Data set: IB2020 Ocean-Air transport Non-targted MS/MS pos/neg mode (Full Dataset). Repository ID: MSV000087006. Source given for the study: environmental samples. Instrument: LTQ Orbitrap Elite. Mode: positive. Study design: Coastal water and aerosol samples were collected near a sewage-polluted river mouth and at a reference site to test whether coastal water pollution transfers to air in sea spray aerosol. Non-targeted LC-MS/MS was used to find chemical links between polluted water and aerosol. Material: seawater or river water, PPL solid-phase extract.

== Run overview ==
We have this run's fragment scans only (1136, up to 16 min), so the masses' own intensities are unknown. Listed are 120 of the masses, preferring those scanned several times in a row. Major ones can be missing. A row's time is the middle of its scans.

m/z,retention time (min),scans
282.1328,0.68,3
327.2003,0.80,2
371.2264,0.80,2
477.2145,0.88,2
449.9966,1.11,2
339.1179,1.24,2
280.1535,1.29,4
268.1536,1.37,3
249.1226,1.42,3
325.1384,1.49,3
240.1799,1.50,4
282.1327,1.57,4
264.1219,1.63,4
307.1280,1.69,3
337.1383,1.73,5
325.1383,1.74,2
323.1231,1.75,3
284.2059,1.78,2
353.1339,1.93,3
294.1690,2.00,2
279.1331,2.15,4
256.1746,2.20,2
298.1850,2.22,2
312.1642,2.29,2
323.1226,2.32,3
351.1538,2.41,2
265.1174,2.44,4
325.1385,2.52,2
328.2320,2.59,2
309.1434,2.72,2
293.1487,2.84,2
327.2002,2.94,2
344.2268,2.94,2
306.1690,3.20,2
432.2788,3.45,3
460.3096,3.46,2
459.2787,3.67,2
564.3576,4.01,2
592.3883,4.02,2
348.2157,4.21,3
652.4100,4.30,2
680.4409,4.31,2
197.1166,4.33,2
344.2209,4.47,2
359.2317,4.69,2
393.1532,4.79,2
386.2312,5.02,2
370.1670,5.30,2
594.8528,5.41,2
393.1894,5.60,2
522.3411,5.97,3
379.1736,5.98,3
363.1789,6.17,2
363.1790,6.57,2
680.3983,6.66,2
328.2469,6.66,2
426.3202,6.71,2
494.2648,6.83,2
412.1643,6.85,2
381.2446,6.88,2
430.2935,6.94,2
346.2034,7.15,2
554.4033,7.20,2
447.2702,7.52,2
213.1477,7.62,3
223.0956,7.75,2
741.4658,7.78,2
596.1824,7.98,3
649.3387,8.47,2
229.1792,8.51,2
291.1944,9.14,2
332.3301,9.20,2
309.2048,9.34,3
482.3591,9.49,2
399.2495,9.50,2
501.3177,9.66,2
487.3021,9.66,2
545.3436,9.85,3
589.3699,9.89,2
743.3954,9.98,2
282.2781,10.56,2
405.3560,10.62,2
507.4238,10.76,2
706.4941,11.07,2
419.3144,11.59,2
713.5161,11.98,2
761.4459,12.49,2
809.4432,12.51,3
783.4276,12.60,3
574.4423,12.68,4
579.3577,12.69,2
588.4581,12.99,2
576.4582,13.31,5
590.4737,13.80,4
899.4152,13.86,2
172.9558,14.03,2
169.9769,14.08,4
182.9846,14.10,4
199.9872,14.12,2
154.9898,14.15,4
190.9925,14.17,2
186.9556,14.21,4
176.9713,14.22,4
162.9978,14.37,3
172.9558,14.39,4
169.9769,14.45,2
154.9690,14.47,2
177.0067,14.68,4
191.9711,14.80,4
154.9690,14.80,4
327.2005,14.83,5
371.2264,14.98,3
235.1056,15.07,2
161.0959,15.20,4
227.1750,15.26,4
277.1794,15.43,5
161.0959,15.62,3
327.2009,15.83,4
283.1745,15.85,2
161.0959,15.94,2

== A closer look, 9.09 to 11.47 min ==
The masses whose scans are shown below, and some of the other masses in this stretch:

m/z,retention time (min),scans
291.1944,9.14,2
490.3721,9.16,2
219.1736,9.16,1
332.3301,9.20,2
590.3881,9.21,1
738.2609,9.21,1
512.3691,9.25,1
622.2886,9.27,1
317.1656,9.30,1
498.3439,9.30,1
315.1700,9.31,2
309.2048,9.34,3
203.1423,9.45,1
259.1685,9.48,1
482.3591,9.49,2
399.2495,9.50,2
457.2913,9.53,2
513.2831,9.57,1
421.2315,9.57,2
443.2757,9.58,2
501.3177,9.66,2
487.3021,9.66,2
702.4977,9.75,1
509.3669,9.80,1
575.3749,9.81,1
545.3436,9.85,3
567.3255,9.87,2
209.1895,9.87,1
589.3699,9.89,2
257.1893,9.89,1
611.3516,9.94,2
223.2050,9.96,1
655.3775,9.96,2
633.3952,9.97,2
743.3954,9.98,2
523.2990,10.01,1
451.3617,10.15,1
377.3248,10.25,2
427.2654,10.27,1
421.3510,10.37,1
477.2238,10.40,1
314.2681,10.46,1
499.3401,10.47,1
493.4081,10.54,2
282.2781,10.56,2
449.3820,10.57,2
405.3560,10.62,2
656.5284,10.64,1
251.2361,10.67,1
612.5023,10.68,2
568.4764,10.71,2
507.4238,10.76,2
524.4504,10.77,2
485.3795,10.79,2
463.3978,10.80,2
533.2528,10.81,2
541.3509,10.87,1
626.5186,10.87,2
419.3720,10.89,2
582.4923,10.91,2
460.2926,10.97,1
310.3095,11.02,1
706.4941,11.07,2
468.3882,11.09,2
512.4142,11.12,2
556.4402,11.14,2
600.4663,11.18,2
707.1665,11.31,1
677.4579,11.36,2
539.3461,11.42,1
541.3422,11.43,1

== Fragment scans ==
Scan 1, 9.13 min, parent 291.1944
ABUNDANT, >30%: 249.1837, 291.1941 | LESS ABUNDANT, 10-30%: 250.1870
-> [M+H]+ of C18H26O3, probably Octinoxate, CCCCC(CC)COC(=O)C=Cc1ccc(OC)cc1. This scan alone may not settle the call.
Ranked candidates for C18H26O3 [M+H]+: Octinoxate, CCCCC(CC)COC(=O)C=Cc1ccc(OC)cc1 (83%); COc1cc(C)c(OC(C)=O)c2c1C(C)CCC2C(C)C (4%); other (13%)
Peaks: 249.1837: C16H25O2+ loss of C2H2O; 291.1941: C18H27O3+ precursor

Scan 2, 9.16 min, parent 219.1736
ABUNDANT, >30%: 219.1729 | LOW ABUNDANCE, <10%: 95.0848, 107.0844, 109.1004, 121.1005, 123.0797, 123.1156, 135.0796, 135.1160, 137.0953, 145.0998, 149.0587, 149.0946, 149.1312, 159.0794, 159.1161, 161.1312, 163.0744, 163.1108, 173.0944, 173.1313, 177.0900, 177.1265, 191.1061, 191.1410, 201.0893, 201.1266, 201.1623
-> Composition C15H23O+; not identified further.
Peaks: 95.0848: C7H11+ loss of C8H12O; 107.0844: C8H11+ loss of C7H12O; 109.1004: C8H13+ loss of C7H10O; 121.1005: C9H13+ loss of C6H10O; 123.0797: C8H11O+ loss of C7H12; 123.1156: C9H15+ loss of C6H8O; 135.0796: C9H11O+ loss of C6H12; 135.1160: C10H15+ loss of C5H8O; 137.0953: C9H13O+ loss of C6H10; 145.0998: C11H13+ loss of C4H10O; 149.0946: C10H13O+ loss of C5H10; 149.1312: C11H17+ loss of C4H6O; 159.1161: C12H15+ loss of C3H8O; 161.1312: C12H17+ loss of C3H6O; 163.1108: C11H15O+ loss of C4H8; 173.1313: C13H17+ loss of C2H6O; 177.1265: C12H17O+ loss of C3H6; 191.1410: C13H19O+ loss of C2H4; 201.1623: C15H21+ loss of H2O; 219.1729: C15H23O+ precursor

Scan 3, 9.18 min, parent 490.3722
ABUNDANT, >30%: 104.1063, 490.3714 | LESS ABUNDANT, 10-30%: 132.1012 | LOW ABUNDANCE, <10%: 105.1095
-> [M+H]+ of C26H51NO7; probably LDGCC 16:0, CCCCCCCCCCCCCCCC(=O)OCC(O)COC(OCC[N+](C)(C)C)C(=O)[O-] or a near isomer.
Peaks: 104.1063: C5H14NO+; 132.1012: C6H14NO2+; 490.3714: C26H52NO7+ precursor

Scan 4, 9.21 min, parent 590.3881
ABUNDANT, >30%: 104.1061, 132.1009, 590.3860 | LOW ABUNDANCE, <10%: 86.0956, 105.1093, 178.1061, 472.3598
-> Small ions: 132.1009 C6H14NO2+, 104.1061 C5H14NO+. Possible markers: 104.1061 (choline). Candidate ion formulas, none certain: C30H56NO10+ 0.81. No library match.

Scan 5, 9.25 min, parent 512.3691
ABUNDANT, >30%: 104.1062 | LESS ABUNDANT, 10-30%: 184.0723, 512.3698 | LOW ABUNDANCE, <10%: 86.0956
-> Composition C25H55NO7P+; not identified further. Likely class: Glycerophospholipids.
Peaks: 86.0956: C5H12N+; 104.1062: C5H14NO+; 184.0723: C5H15NO4P+; 512.3698: C25H55NO7P+ precursor

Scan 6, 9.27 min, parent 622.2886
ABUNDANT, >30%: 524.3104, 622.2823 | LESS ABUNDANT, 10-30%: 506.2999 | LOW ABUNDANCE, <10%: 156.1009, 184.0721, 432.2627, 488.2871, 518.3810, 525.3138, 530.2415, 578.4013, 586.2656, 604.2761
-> Losses from the precursor: H3PO4 to 524.3104. Small ions: 156.1009 C8H14NO2+. Candidate ion formulas, none certain: C33H46NNaO7P+ 0.49. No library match.

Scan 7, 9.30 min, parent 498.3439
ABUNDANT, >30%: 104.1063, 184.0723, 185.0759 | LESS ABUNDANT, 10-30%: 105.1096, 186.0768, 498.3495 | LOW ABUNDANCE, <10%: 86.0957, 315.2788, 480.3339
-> Ion formula probably C24H51NO7P+. The selected precursor is its M+2 isotope peak.

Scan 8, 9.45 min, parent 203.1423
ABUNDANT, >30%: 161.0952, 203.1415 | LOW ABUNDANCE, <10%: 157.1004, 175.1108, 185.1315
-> Composition C14H19O+; not identified further.
Peaks: 161.0952: C11H13O+ loss of C3H6; 175.1108: C12H15O+ loss of C2H4; 185.1315: C14H17+ loss of H2O; 203.1415: C14H19O+ precursor

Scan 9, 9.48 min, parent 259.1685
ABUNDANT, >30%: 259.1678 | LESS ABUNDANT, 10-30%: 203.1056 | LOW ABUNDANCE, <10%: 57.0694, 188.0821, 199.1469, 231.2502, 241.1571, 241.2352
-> Composition C17H23O2+; not identified further.
Peaks: 199.1469: C15H19+ loss of C2H4O2; 203.1056: C13H15O2+ loss of C4H8; 241.1571: C17H21O+ loss of H2O; 259.1678: C17H23O2+ precursor

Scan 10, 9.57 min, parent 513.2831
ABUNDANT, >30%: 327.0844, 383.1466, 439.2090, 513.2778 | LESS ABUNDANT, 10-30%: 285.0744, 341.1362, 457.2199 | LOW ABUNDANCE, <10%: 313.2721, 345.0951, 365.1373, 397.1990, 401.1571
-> Ion formula probably C30H41O7+.
Peaks: 285.0744: C16H13O5+; 327.0844: C18H15O6+ loss of C12H26O; 341.1362: C20H21O5+ loss of C10H20O2; 383.1466: C22H23O6+ loss of C8H18O; 397.1990: C24H29O5+ loss of C6H12O2; 401.1571: C22H25O7+ loss of C8H16; 439.2090: C26H31O6+ loss of C4H10O; 457.2199: C26H33O7+ loss of C4H8; 513.2778: C30H41O7+ precursor

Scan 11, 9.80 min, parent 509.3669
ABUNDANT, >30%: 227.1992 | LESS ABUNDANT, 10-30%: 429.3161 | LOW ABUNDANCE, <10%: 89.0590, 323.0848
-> Likely formula C26H52O9 ([M+H]+, ion C26H53O9+).
Ranked candidates for C26H52O9 [M+H]+: CCCCCCCCCCCC(=O)OCCOCCOCCOCCOCCOCCOCCO (46%); other (54%)
Peaks: 227.1992: C14H27O2+

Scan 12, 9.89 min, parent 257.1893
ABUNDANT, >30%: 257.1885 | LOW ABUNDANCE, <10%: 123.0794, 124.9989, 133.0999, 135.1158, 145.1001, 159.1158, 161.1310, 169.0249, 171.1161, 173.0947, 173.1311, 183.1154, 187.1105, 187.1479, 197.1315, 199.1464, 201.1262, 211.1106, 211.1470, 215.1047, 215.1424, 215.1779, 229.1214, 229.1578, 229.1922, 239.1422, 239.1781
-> Composition C18H25O+; not identified further.
Peaks: 123.0794: C8H11O+ loss of C10H14; 133.0999: C10H13+ loss of C8H12O; 135.1158: C10H15+ loss of C8H10O; 145.1001: C11H13+ loss of C7H12O; 159.1158: C12H15+ loss of C6H10O; 161.1310: C12H17+ loss of C6H8O; 171.1161: C13H15+ loss of C5H10O; 173.0947: C12H13O+ loss of C6H12; 173.1311: C13H17+ loss of C5H8O; 183.1154: C14H15+ loss of C4H10O; 187.1105: C13H15O+ loss of C5H10; 187.1479: C14H19+ loss of C4H6O; 197.1315: C15H17+ loss of C3H8O; 199.1464: C15H19+ loss of C3H6O; 201.1262: C14H17O+ loss of C4H8; 211.1470: C16H19+ loss of C2H6O; 215.1424: C15H19O+ loss of C3H6; 215.1779: C16H23+ loss of C2H2O; 229.1578: C16H21O+ loss of C2H4; 239.1781: C18H23+ loss of H2O; 257.1885: C18H25O+ precursor

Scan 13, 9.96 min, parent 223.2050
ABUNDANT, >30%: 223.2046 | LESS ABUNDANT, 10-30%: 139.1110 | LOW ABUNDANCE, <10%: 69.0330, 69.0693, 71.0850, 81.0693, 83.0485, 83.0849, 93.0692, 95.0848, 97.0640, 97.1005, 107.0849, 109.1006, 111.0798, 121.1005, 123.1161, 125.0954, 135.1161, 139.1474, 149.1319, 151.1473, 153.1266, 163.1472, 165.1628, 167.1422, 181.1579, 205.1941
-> Likely formula C15H26O ([M+H]+, ion C15H27O+).
Peaks: 69.0330: C4H5O+ loss of C11H22; 69.0693: C5H9+ loss of C10H18O; 71.0850: C5H11+ loss of C10H16O; 81.0693: C6H9+ loss of C9H18O; 83.0485: C5H7O+ loss of C10H20; 83.0849: C6H11+ loss of C9H16O; 93.0692: C7H9+ loss of C8H18O; 95.0848: C7H11+ loss of C8H16O; 97.0640: C6H9O+ loss of C9H18; 97.1005: C7H13+ loss of C8H14O; 107.0849: C8H11+ loss of C7H16O; 109.1006: C8H13+ loss of C7H14O; 111.0798: C7H11O+ loss of C8H16; 121.1005: C9H13+ loss of C6H14O; 123.1161: C9H15+ loss of C6H12O; 125.0954: C8H13O+ loss of C7H14; 135.1161: C10H15+ loss of C5H12O; 139.1110: C9H15O+ loss of C6H12; 139.1474: C10H19+ loss of C5H8O; 149.1319: C11H17+ loss of C4H10O; 151.1473: C11H19+ loss of C4H8O; 153.1266: C10H17O+ loss of C5H10; 163.1472: C12H19+ loss of C3H8O; 165.1628: C12H21+ loss of C3H6O; 167.1422: C11H19O+ loss of C4H8; 181.1579: C12H21O+ loss of C3H6; 205.1941: C15H25+ loss of H2O; 223.2046: C15H27O+ precursor

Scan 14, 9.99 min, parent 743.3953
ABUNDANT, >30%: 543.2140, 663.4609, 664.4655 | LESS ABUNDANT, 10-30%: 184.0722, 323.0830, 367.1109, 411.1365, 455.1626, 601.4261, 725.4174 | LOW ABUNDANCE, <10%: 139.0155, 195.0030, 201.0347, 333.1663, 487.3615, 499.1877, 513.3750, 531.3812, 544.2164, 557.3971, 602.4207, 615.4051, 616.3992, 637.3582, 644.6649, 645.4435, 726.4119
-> Ion formula probably C39H60NaO12+.

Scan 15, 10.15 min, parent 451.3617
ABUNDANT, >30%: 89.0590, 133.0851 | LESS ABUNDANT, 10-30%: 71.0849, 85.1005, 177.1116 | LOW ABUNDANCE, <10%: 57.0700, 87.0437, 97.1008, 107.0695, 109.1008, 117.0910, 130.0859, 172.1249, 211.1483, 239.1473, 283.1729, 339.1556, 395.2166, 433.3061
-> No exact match. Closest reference: Laureth-5, CCCCCCCCCCCCOCCOCCOCCOCCOCCO ([M+H]+ 407.3367), shifted by +44.0262 (+C2H4O). Formula C24H50O7, [M+H]+. The formula is firmer than the structure.
Peaks: 57.0700: C4H9+; 71.0849: C5H11+; 85.1005: C6H13+; 87.0437: C4H7O2+; 97.1008: C7H13+; 117.0910: C6H13O2+; 239.1473: C10H23O6+; 283.1729: C12H27O7+ loss of C12H24

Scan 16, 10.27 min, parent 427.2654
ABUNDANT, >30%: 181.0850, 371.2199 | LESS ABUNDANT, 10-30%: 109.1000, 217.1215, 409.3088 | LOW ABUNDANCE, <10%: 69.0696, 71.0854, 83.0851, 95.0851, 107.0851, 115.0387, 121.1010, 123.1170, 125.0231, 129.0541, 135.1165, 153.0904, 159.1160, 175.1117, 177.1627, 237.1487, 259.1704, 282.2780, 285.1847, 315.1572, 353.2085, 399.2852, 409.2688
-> Small ions: 159.1160 C12H15+, 153.0904 C9H13O2+, 135.1165 C10H15+, 129.0541 C6H9O3+, 115.0387 C5H7O3+, 107.0851 C8H11+, 95.0851 C7H11+, 71.0854 C5H11+, 69.0696 C5H9+. No confident formula. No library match.

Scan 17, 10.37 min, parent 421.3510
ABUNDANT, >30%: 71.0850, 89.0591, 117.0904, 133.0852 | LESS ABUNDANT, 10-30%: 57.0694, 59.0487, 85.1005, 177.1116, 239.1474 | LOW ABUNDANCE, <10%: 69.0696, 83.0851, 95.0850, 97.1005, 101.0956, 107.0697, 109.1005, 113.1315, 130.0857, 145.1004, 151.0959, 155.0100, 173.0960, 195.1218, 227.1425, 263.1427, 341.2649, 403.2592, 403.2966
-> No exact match. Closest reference: Laureth-5, CCCCCCCCCCCCOCCOCCOCCOCCOCCO ([M+H]+ 407.3367), shifted by +14.0157 (+CH2). Formula C23H48O6, [M+H]+. Reads as one more CH2 (methylated form or homolog). Treat the relationship as a lead only.
Peaks: 57.0694: C4H9+; 59.0487: C3H7O+; 69.0696: C5H9+; 71.0850: C5H11+; 83.0851: C6H11+; 85.1005: C6H13+; 97.1005: C7H13+; 113.1315: C8H17+; 117.0904: C6H13O2+; 151.0959: C6H15O4+; 195.1218: C8H19O5+; 239.1474: C10H23O6+ loss of C13H26

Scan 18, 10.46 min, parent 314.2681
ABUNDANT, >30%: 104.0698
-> Composition C18H36NO3+; not identified further.
Peaks: 104.0698: C4H10NO2+

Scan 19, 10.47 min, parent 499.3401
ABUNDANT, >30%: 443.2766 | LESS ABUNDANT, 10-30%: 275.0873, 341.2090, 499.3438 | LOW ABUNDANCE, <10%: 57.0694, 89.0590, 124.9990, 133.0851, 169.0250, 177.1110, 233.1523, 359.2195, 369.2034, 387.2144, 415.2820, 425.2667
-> Composition C31H47O5+; not identified further.
Peaks: 57.0694: C4H9+; 233.1523: C15H21O2+; 341.2090: C22H29O3+ loss of C9H18O2; 359.2195: C22H31O4+ loss of C9H16O; 387.2144: C23H31O5+ loss of C8H16; 425.2667: C27H37O4+ loss of C4H10O; 443.2766: C27H39O5+ loss of C4H8; 499.3438: C31H47O5+ precursor

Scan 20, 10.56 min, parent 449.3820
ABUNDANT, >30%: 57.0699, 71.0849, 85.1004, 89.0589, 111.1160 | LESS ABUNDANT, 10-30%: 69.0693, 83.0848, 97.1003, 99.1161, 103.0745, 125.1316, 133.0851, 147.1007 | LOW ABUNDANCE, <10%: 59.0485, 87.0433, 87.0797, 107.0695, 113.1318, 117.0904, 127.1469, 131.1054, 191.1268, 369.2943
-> Ion formula probably C25H53O6+.
Ranked candidates for C25H52O6 [M+H]+: CCCCCCCCCCCCCOCC(C)OCC(C)OCCOCCOCCO (10%); CCCCCCCCCCCCOCC(C)OCC(C)OCC(C)OCCOCCO (6%); other (84%)
Peaks: 57.0699: C4H9+; 59.0485: C3H7O+; 69.0693: C5H9+; 71.0849: C5H11+; 83.0848: C6H11+; 85.1004: C6H13+; 87.0433: C4H7O2+; 87.0797: C5H11O+; 97.1003: C7H13+; 99.1161: C7H15+; 103.0745: C5H11O2+; 107.0695: C4H11O3+; 111.1160: C8H15+; 113.1318: C8H17+; 125.1316: C9H17+; 127.1469: C9H19+; 131.1054: C7H15O2+; 147.1007: C7H15O3+; 191.1268: C9H19O4+

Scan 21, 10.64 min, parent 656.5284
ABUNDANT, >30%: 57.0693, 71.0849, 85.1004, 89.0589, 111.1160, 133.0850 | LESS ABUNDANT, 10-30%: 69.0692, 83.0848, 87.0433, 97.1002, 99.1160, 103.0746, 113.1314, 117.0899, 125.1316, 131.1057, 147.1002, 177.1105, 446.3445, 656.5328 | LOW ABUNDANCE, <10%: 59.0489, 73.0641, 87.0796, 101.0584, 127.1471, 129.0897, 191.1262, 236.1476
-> Likely formula C34H70O10 ([M+NH4]+, ion C34H74NO10+). Likely class: Organooxygen compounds.
Ranked candidates for C34H70O10 [M+NH4]+: CCCCCCCCCCCCOCC(C)OCC(C)OCC(C)OCC(C)OCCOCCOCCOCCOCCO (26%); CCCCCCCCCCCCCOCC(C)OCC(C)OCC(C)OCCOCCOCCOCCOCCOCCO (6%); other (68%)
Peaks: 57.0693: C4H9+; 59.0489: C3H7O+; 69.0692: C5H9+; 71.0849: C5H11+; 73.0641: C4H9O+; 83.0848: C6H11+; 85.1004: C6H13+; 87.0433: C4H7O2+; 87.0796: C5H11O+; 97.1002: C7H13+; 99.1160: C7H15+; 101.0584: C5H9O2+; 103.0746: C5H11O2+; 111.1160: C8H15+; 113.1314: C8H17+; 117.0899: C6H13O2+; 125.1316: C9H17+; 127.1471: C9H19+; 129.0897: C7H13O2+; 131.1057: C7H15O2+; 147.1002: C7H15O3+; 191.1262: C9H19O4+; 236.1476: C10H22NO5+; 656.5328: C34H74NO10+ precursor

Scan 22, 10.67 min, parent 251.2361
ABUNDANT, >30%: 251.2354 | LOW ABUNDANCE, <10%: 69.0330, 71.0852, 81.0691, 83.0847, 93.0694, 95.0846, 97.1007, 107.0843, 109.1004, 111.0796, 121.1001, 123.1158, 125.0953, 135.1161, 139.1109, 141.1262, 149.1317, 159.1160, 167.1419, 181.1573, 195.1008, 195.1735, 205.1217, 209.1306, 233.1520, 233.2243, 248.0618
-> Likely formula C17H30O ([M+H]+, ion C17H31O+).
Ranked candidates for C17H30O [M+H]+: 5,5-dimethyl-3-nonylcyclohex-2-en-1-one, CCCCCCCCCC1=CC(=O)CC(C)(C)C1 (26%); other (74%)
Peaks: 69.0330: C4H5O+ loss of C13H26; 71.0852: C5H11+ loss of C12H20O; 81.0691: C6H9+ loss of C11H22O; 83.0847: C6H11+ loss of C11H20O; 93.0694: C7H9+ loss of C10H22O; 95.0846: C7H11+ loss of C10H20O; 97.1007: C7H13+ loss of C10H18O; 107.0843: C8H11+ loss of C9H20O; 109.1004: C8H13+ loss of C9H18O; 111.0796: C7H11O+ loss of C10H20; 121.1001: C9H13+ loss of C8H18O; 123.1158: C9H15+ loss of C8H16O; 125.0953: C8H13O+ loss of C9H18; 135.1161: C10H15+ loss of C7H16O; 139.1109: C9H15O+ loss of C8H16; 141.1262: C9H17O+ loss of C8H14; 149.1317: C11H17+ loss of C6H14O; 167.1419: C11H19O+ loss of C6H12; 181.1573: C12H21O+ loss of C5H10; 195.1735: C13H23O+ loss of C4H8; 233.2243: C17H29+ loss of H2O; 251.2354: C17H31O+ precursor

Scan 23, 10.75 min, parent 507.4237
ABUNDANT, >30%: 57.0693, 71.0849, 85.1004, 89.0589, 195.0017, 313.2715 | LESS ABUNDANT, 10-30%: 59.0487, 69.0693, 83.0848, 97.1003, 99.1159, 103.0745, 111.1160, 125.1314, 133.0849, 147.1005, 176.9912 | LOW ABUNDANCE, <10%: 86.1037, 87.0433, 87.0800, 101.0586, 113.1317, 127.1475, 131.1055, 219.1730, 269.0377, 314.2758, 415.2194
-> Likely formula C28H58O7 ([M+H]+, ion C28H59O7+).
Ranked candidates for C28H58O7 [M+H]+: CCCCCCCCCCCCCOCC(C)OCC(C)OCC(C)OCCOCCOCCO (19%); CCCCCCCCCCCCOCC(C)OCC(C)OCC(C)OCC(C)OCCOCCO (16%); CCCCCCCCCCCCCCOCC(C)OCC(C)OCCOCCOCCOCCO (4%); other (61%)
Peaks: 57.0693: C4H9+; 59.0487: C3H7O+; 69.0693: C5H9+; 71.0849: C5H11+; 83.0848: C6H11+; 85.1004: C6H13+; 87.0433: C4H7O2+; 87.0800: C5H11O+; 97.1003: C7H13+; 99.1159: C7H15+; 101.0586: C5H9O2+; 103.0745: C5H11O2+; 111.1160: C8H15+; 113.1317: C8H17+; 125.1314: C9H17+; 131.1055: C7H15O2+; 147.1005: C7H15O3+; 219.1730: C15H23O+

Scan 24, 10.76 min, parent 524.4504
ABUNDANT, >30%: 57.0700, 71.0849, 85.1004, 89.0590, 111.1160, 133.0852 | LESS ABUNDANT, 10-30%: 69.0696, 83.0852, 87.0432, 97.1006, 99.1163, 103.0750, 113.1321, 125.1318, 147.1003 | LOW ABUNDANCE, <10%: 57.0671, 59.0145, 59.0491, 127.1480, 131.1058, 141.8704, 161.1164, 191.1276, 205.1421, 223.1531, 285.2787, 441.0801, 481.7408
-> Comes out with scan 23, and together they fit one molecule, C28H58O7, as [M+H]+ there and [M+NH4]+ here. So this ion is probably C28H62NO7+.
Ranked candidates for C28H58O7 [M+NH4]+: CCCCCCCCCCCCCOCC(C)OCC(C)OCC(C)OCCOCCOCCO (21%); other (79%)
Peaks: 57.0700: C4H9+; 59.0491: C3H7O+; 69.0696: C5H9+; 71.0849: C5H11+; 83.0852: C6H11+; 85.1004: C6H13+; 87.0432: C4H7O2+; 97.1006: C7H13+; 99.1163: C7H15+; 103.0750: C5H11O2+; 111.1160: C8H15+; 113.1321: C8H17+; 125.1318: C9H17+; 127.1480: C9H19+; 131.1058: C7H15O2+; 147.1003: C7H15O3+; 161.1164: C8H17O3+; 205.1421: C10H21O4+; 223.1531: C10H23O5+

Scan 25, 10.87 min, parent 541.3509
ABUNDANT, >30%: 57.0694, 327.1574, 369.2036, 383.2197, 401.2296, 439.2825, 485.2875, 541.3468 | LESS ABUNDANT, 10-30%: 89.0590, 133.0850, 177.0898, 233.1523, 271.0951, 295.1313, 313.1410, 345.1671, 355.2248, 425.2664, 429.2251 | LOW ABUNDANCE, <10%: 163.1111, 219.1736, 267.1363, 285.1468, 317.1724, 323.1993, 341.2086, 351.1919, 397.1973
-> Likely formula C33H48O6 ([M+H]+, ion C33H49O6+).
Peaks: 57.0694: C4H9+; 163.1111: C11H15O+; 177.0898: C11H13O2+; 219.1736: C15H23O+; 233.1523: C15H21O2+; 267.1363: C18H19O2+; 271.0951: C16H15O4+; 285.1468: C18H21O3+; 295.1313: C19H19O3+; 313.1410: C19H21O4+; 317.1724: C19H25O4+; 323.1993: C22H27O2+; 327.1574: C20H23O4+; 341.2086: C22H29O3+; 345.1671: C20H25O5+ loss of C13H24O; 355.2248: C23H31O3+ loss of C10H18O3; 369.2036: C23H29O4+ loss of C10H20O2; 383.2197: C24H31O4+ loss of C9H18O2; 397.1973: C24H29O5+ loss of C9H20O; 401.2296: C24H33O5+ loss of C9H16O; 425.2664: C27H37O4+ loss of C6H12O2; 429.2251: C25H33O6+ loss of C8H16; 439.2825: C28H39O4+ loss of C5H10O2; 485.2875: C29H41O6+ loss of C4H8; 541.3468: C33H49O6+ precursor

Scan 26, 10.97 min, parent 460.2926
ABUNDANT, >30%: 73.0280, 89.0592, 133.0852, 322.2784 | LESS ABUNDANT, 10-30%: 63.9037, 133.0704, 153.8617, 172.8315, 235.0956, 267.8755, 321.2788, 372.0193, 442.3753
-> Ion formula probably C20H46NO8S+. This ion alone may not settle the call.

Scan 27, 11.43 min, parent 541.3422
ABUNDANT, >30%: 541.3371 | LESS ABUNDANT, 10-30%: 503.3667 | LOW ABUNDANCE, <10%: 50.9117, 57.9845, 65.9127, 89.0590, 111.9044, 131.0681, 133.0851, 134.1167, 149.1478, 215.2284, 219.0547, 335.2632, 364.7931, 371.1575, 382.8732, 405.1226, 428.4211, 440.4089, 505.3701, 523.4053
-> Small ions: 134.1167 C6H16NO2+, 133.0851 C6H13O3+, 89.0590 C4H9O2+. Possible markers: 133.0851 (polyethylene glycol unit), 89.0590 (polyethylene glycol unit). No confident formula. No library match.

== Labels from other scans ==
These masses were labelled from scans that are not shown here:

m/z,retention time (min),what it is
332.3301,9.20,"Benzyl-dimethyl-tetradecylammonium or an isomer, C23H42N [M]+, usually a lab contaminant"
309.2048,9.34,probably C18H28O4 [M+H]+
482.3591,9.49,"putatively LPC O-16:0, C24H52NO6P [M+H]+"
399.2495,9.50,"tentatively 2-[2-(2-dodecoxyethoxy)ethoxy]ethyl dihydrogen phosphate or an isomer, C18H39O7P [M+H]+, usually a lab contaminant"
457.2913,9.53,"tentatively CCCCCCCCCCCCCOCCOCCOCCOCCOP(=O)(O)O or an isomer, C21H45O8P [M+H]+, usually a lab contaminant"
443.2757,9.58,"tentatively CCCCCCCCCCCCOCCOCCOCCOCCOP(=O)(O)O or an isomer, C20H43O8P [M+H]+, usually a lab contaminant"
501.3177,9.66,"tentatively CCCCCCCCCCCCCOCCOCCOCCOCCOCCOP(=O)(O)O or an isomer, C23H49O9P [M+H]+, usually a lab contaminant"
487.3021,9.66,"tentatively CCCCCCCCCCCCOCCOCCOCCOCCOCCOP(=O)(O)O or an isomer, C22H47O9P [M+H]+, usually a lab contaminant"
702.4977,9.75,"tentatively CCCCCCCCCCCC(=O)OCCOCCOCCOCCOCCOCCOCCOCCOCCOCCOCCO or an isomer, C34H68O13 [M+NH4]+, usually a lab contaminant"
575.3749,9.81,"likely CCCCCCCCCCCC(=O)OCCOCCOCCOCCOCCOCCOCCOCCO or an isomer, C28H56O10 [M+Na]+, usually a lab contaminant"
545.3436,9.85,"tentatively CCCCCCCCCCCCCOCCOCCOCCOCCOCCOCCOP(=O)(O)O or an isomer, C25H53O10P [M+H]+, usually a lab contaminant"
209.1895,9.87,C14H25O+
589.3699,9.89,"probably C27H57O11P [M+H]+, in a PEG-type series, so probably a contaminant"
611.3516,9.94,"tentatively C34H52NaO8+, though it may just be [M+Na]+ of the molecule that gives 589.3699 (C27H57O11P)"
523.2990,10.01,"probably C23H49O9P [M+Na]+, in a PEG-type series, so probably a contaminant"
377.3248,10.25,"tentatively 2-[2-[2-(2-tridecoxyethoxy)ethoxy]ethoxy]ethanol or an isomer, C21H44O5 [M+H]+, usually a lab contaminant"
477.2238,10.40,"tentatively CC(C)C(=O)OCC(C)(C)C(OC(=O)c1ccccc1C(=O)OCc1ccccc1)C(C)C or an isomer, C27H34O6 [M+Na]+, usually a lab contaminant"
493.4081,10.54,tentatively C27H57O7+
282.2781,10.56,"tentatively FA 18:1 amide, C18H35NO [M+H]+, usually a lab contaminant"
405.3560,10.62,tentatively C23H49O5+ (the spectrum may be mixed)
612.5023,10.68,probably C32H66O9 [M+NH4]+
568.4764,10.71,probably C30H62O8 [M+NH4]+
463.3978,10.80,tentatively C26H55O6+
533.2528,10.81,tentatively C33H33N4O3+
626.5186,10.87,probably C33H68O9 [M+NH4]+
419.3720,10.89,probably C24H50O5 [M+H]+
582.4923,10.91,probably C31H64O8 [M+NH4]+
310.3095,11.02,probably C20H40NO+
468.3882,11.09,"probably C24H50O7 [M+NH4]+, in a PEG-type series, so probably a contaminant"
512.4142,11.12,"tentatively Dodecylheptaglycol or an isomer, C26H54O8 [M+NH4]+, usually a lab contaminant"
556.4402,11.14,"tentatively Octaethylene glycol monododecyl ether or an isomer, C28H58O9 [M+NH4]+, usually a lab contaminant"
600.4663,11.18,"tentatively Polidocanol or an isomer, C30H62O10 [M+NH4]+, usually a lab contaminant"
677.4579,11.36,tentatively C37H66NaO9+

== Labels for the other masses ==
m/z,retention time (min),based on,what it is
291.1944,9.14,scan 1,"likely Octinoxate, C18H26O3 [M+H]+, usually a lab contaminant"
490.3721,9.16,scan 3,"likely LDGCC 16:0 or an isomer, C26H51NO7 [M+H]+"
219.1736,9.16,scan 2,C15H23O+
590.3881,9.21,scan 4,not assigned
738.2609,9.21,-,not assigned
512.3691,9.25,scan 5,C25H55NO7P+
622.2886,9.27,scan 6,not assigned
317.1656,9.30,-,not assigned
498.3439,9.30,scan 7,perhaps an isotope peak of C24H51NO7P+
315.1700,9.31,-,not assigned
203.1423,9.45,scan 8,C14H19O+
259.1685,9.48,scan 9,C17H23O2+
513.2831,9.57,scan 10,tentatively C30H41O7+
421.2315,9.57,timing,"probably [M+Na]+ of the molecule that gives 399.2495 (C18H39O7P), usually a lab contaminant"
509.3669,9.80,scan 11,probably C26H52O9 [M+H]+
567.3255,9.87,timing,"probably [M+Na]+ of the molecule that gives 545.3436 (tentatively CCCCCCCCCCCCCOCCOCCOCCOCCOCCOCCOP(=O)(O)O or an isomer), usually a lab contaminant"
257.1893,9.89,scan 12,C18H25O+
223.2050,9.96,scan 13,probably C15H26O [M+H]+
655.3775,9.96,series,"probably an ethoxylated polymer, in a series 44.026 Da apart in neutral mass"
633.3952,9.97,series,"probably an ethoxylated polymer, in a series 44.026 Da apart in neutral mass"
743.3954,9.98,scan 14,tentatively C39H60NaO12+
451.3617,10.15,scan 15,probably C24H50O7 [M+H]+
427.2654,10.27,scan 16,not assigned
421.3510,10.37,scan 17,probably C23H48O6 [M+H]+
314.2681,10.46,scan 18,C18H36NO3+
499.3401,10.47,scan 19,C31H47O5+
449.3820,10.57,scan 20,tentatively C25H53O6+
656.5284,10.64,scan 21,probably C34H70O10 [M+NH4]+
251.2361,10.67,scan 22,probably C17H30O [M+H]+
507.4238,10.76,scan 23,probably C28H58O7 [M+H]+
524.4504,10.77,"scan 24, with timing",probably [M+NH4]+ of the molecule that gives 507.4238 (C28H58O7)
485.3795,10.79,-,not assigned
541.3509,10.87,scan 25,probably C33H48O6 [M+H]+
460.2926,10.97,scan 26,tentatively C20H46NO8S+
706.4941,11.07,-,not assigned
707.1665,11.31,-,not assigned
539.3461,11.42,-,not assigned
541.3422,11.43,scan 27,not assigned

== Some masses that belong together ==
- At 9.50 min, 2 masses probably come from one molecule, tentatively 2-[2-(2-dodecoxyethoxy)ethoxy]ethyl dihydrogen phosphate or an isomer (C18H39O7P), usually a lab contaminant: 399.2495 [M+H]+ and 421.2315 [M+Na]+.
- At 9.85 min, 2 masses probably come from one molecule, tentatively CCCCCCCCCCCCCOCCOCCOCCOCCOCCOCCOP(=O)(O)O or an isomer (C25H53O10P), usually a lab contaminant: 545.3436 [M+H]+ and 567.3255 [M+Na]+.
- At 10.76 min, 2 masses probably come from one molecule, C28H58O7: 507.4238 [M+H]+ and 524.4504 [M+NH4]+.